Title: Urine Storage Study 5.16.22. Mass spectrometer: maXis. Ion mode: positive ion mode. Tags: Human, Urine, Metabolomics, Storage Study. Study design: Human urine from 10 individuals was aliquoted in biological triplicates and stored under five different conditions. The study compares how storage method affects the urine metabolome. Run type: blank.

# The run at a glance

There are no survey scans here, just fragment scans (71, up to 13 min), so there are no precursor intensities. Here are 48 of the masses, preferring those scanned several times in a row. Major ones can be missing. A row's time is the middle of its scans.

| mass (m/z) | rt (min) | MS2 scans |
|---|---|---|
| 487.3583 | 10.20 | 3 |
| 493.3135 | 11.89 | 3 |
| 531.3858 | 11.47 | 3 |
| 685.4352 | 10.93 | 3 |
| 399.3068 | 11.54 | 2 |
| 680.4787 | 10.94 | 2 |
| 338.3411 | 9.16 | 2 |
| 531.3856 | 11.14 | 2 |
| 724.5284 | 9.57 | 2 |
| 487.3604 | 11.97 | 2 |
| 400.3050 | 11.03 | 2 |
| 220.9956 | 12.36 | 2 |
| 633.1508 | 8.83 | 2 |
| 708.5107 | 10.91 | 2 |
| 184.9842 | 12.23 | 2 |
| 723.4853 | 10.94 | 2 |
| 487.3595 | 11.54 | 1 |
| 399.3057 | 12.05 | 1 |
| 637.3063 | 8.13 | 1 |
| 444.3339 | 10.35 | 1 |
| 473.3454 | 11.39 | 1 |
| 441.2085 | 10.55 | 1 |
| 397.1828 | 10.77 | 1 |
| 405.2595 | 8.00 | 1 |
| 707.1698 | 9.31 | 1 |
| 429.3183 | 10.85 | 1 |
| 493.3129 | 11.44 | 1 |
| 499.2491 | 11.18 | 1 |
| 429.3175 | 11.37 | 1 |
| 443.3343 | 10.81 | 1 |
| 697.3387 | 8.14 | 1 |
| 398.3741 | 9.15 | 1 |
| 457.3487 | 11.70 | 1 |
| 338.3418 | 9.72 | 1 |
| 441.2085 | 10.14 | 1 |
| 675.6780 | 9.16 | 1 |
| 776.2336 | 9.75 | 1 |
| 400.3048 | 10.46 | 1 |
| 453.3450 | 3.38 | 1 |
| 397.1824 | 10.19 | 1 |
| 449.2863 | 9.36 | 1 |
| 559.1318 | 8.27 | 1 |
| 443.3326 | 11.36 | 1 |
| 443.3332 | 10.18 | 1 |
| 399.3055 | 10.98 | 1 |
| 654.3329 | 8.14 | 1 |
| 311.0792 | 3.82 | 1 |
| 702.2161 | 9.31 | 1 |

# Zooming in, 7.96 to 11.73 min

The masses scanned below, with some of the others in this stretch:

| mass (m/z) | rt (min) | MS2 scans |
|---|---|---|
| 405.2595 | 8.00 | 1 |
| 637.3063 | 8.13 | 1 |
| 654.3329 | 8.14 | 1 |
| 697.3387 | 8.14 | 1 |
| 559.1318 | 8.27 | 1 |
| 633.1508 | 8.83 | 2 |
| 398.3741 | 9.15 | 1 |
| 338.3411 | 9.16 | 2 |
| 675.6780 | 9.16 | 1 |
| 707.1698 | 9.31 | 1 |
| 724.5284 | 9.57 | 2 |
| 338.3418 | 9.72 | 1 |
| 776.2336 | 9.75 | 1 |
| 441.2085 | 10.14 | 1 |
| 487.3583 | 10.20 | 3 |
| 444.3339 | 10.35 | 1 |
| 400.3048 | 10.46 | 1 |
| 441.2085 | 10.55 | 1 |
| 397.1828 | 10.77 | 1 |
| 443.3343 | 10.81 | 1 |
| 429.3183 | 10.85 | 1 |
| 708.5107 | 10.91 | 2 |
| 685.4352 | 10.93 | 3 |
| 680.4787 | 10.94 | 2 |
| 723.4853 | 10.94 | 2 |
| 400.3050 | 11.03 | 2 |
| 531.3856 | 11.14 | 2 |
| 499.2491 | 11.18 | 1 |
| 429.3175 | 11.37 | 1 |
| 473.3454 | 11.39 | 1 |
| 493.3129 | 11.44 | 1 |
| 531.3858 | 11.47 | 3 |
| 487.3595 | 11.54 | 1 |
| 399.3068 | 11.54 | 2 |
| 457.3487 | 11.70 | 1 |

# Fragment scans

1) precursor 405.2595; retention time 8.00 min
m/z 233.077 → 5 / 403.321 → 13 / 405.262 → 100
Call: Tentative composition C22H38NaO5+. This scan alone may not settle the call.

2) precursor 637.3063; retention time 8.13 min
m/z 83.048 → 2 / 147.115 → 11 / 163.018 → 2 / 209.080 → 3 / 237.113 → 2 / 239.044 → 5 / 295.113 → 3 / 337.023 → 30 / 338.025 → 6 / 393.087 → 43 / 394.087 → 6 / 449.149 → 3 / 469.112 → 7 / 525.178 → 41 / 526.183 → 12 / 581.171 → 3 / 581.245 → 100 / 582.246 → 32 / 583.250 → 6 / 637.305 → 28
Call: Tentative composition C33H51O8P2+. Estimated probability 0.58.
Peaks: 147.115 = C11H15+; 393.087 = C15H23O8P2+; 469.112 = C21H27O8P2+; 525.178 = C25H35O8P2+; 581.245 = C29H43O8P2+ loss of C4H8; 637.305 = precursor

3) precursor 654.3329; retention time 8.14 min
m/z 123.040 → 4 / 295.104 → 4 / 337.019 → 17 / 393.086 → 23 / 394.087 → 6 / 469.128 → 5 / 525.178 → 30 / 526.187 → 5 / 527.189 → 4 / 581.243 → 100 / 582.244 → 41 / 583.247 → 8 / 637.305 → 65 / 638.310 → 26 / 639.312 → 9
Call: Tentative composition C33H54NO8P2+. The call may need more than this one scan. Estimated probability 0.60.
Peaks: 393.086 = C15H23O8P2+; 525.178 = C25H35O8P2+; 581.243 = C29H43O8P2+ loss of C4H11N; 637.305 = C33H51O8P2+ loss of NH3
Candidates for C33H50O8P2 [M+NH4]+, with the chance of each: CC(C)(C)c1ccc(OP2(=O)OCC3(CO2)COP(=O)(Oc2ccc(C(C)(C)C)cc2C(C)(C)C)OC3)c(C(C)(C)C)c1 0.30; other 0.70

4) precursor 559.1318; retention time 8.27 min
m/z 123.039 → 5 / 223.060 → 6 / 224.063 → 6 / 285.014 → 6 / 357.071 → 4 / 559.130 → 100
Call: Likely siloxane background ion. This scan alone may not settle the call. Estimated probability 0.93.

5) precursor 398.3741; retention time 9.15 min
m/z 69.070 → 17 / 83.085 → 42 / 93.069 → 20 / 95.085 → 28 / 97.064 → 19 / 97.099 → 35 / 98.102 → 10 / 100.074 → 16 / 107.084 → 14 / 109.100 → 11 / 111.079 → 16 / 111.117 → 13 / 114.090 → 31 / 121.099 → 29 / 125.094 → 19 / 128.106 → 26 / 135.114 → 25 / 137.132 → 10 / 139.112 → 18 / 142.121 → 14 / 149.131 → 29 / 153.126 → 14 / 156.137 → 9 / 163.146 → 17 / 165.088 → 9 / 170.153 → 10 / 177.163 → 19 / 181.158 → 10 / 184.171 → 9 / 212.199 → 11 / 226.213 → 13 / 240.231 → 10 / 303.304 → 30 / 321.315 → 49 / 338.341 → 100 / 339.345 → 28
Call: Candidate ion formulas, none certain: C23H48N3O2+ 0.18. Small ions: 137.132 C10H17+, 111.117 C8H15+, 95.085 C7H11+, 93.069 C7H9+, 83.085 C6H11+, 69.070 C5H9+.

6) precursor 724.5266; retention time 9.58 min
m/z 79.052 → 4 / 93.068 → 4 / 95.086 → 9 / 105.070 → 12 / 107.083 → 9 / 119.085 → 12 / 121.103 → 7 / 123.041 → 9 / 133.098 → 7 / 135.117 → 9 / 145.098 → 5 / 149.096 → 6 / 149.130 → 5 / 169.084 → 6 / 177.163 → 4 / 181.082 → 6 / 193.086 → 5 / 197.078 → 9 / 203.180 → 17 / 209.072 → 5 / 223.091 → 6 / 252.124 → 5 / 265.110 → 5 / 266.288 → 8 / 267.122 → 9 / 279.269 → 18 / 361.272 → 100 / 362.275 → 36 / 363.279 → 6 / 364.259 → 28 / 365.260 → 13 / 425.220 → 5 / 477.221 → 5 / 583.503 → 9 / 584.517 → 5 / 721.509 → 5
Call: Tentatively the lipid PE O-36:5 (C41H74NO7P, [M+H]+). Estimated probability 0.52.
Peaks: 93.068 = C7H9+; 95.086 = C7H11+; 105.070 = C8H9+; 119.085 = C9H11+; 135.117 = C10H15+; 149.096 = C10H13O+; 169.084 = C9H13O3+; 177.163 = C13H21+; 193.086 = C11H13O3+; 203.180 = C15H23+; 252.124 = C13H18NO4+; 279.269 = C19H35O+; 361.272 = C23H37O3+; 364.259 = C18H39NO4P+; 583.503 = C39H67O3+; 584.517 = C35H71NO3P+

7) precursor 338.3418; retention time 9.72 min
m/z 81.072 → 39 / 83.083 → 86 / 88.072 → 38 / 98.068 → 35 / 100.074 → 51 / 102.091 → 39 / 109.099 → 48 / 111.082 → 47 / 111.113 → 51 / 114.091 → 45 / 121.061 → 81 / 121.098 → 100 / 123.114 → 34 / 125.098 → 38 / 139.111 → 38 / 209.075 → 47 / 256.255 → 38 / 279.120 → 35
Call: The ion is C22H44NO+. This scan alone may not settle the call. Some main peaks are unassigned, so the spectrum may be mixed.

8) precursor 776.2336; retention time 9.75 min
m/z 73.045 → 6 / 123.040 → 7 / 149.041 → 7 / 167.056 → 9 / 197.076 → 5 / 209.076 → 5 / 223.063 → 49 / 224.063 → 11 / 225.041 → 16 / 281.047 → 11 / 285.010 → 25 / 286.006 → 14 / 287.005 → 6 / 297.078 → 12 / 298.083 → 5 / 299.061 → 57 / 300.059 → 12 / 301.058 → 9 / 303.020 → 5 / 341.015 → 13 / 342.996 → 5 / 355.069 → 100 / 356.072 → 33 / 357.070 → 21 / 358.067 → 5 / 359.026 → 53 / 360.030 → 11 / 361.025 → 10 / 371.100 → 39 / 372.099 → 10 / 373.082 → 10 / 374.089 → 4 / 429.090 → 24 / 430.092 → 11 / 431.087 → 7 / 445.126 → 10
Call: Likely siloxane background ion. Estimated probability 0.95.

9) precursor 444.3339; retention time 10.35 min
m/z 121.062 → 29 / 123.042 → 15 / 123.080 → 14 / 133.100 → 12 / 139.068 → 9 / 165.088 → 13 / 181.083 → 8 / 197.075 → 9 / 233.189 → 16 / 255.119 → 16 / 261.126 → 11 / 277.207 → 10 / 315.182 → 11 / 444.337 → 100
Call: The ion is C24H46NO6+. This scan alone may not settle the call.

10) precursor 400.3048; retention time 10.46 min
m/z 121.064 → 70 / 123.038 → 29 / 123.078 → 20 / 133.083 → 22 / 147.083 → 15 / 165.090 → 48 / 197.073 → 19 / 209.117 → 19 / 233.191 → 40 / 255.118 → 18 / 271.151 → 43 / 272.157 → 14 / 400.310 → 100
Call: Tentative composition C22H42NO5+. This scan alone may not settle the call. Estimated probability 0.90.
Peaks: 121.064 = C8H9O+; 165.090 = C10H13O2+; 209.117 = C12H17O3+; 271.151 = C14H23O5+
Candidates for C22H38O5 [M+NH4]+, with the chance of each: misoprostol, CCCCC(C)(O)CC=CC1C(O)CC(=O)C1CCCCCCC(=O)OC 0.28; other 0.72

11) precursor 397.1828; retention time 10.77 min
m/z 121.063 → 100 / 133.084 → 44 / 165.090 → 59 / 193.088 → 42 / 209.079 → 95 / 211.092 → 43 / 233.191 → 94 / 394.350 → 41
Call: Tentatively CC12C=CC(=O)C=C1C(F)CC1C3CCC(O)(C(=O)CO)C3(C)CC(O)C12F (C21H26F2O5, [M+H]+). Estimated probability 0.59.
Peaks: 121.063 = C8H9O+; 165.090 = C10H13O2+; 193.088 = C8H14FO4+; 209.079 = C11H13O4+
Candidates for C21H26F2O5 [M+H]+, with the chance of each: CC12C=CC(=O)C=C1C(F)CC1C3CCC(O)(C(=O)CO)C3(C)CC(O)C12F 0.59; other 0.41

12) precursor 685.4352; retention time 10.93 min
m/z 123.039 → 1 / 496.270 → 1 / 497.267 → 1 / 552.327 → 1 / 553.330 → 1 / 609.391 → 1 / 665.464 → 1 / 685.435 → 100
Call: Tentative composition C42H63NaO4P+. This ion alone may not settle the call.

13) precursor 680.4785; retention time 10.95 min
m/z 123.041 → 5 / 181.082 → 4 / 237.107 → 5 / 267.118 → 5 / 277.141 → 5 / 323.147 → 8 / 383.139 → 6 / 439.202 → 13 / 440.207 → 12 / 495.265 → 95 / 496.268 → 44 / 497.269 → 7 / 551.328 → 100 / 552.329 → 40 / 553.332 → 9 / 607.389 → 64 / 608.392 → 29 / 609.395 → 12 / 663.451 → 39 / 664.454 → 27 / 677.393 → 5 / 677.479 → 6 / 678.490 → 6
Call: [M+NH4]+ of C42H63O4P, probably Tris(2,4-di-tert-butylphenyl)phosphate, CC(C)(C)c1ccc(OP(=O)(Oc2ccc(C(C)(C)C)cc2C(C)(C)C)Oc2ccc(C(C)(C)C)cc2C(C)(C)C)c(C(C)(C)C)c1. Estimated probability 0.80. Likely class: Organic phosphoric acids and derivatives.
Peaks: 267.118 = C21H15+; 383.139 = C22H24O4P+; 439.202 = C26H32O4P+; 495.265 = C30H40O4P+; 551.328 = C34H48O4P+; 607.389 = C38H56O4P+ loss of C4H11N; 663.451 = C42H64O4P+ loss of NH3
Candidates for C42H63O4P [M+NH4]+, with the chance of each: Tris(2,4-di-tert-butylphenyl)phosphate, CC(C)(C)c1ccc(OP(=O)(Oc2ccc(C(C)(C)C)cc2C(C)(C)C)Oc2ccc(C(C)(C)C)cc2C(C)(C)C)c(C(C)(C)C)c1 0.80; other 0.20

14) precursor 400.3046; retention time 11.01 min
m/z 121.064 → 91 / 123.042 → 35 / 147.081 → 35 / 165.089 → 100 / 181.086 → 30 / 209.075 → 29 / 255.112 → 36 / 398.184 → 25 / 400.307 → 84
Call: C22H42NO5+; most likely C22H38O5 as [M+NH4]+. No structure assigned. This scan alone may not settle the call. Estimated probability 0.92.
Peaks: 121.064 = C8H9O+; 147.081 = C10H11O+; 165.089 = C10H13O2+; 181.086 = C10H13O3+; 400.307 = precursor
Candidates for C22H38O5 [M+NH4]+, with the chance of each: Triton X-45(n=4), CC(C)(C)CC(C)(C)c1ccc(OCCOCCOCCOCCO)cc1 0.37; other 0.63

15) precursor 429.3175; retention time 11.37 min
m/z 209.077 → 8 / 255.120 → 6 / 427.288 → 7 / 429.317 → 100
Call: Tentative composition C24H45O6+. This scan alone may not settle the call.

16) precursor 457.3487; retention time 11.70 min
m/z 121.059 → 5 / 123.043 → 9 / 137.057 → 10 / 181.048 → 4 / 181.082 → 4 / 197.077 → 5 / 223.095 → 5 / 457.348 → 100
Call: Tentative composition C26H49O6+. This scan alone may not settle the call.

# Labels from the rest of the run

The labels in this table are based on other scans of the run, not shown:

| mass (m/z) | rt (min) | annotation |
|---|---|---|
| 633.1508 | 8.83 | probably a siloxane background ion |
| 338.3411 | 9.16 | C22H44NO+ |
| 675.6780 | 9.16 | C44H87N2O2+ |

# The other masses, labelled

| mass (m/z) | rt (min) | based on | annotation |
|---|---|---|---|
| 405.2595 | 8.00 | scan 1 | tentatively C22H38NaO5+ |
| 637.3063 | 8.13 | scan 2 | tentatively C33H51O8P2+ |
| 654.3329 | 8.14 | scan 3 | tentatively C33H54NO8P2+ |
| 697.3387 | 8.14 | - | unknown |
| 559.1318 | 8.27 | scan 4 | probably a siloxane background ion |
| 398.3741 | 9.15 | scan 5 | unknown |
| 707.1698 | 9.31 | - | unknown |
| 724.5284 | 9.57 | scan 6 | tentatively PE O-36:5, C41H74NO7P [M+H]+ |
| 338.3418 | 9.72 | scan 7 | probably C22H44NO+ (the spectrum may be mixed) |
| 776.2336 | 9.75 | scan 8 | probably a siloxane background ion |
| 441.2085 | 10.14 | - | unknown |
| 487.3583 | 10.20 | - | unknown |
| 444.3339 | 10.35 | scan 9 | probably C24H46NO6+ |
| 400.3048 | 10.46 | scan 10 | tentatively C22H42NO5+ |
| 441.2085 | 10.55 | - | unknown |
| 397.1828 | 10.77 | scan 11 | tentatively CC12C=CC(=O)C=C1C(F)CC1C3CCC(O)(C(=O)CO)C3(C)CC(O)C12F, C21H26F2O5 [M+H]+ |
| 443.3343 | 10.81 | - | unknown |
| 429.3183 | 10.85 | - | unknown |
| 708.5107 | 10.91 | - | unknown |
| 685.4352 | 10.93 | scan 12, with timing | probably [M+Na]+ of the molecule that gives 680.4787 (likely Tris(2,4-di-tert-butylphenyl)phosphate), usually a lab contaminant |
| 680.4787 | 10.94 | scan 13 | likely Tris(2,4-di-tert-butylphenyl)phosphate, C42H63O4P [M+NH4]+, usually a lab contaminant |
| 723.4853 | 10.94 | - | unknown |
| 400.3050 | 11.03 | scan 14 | probably C22H38O5 [M+NH4]+ |
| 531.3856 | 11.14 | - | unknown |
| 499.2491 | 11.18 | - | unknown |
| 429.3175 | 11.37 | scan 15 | tentatively C24H45O6+ |
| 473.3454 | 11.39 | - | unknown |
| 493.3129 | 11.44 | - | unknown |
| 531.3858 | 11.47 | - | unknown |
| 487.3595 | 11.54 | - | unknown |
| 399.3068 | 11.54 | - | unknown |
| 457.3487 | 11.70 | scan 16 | tentatively C26H49O6+ |

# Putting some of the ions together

- At 10.94 min, 2 masses probably come from one molecule, likely Tris(2,4-di-tert-butylphenyl)phosphate (C42H63O4P), usually a lab contaminant: 680.4787 [M+NH4]+ and 685.4352 [M+Na]+.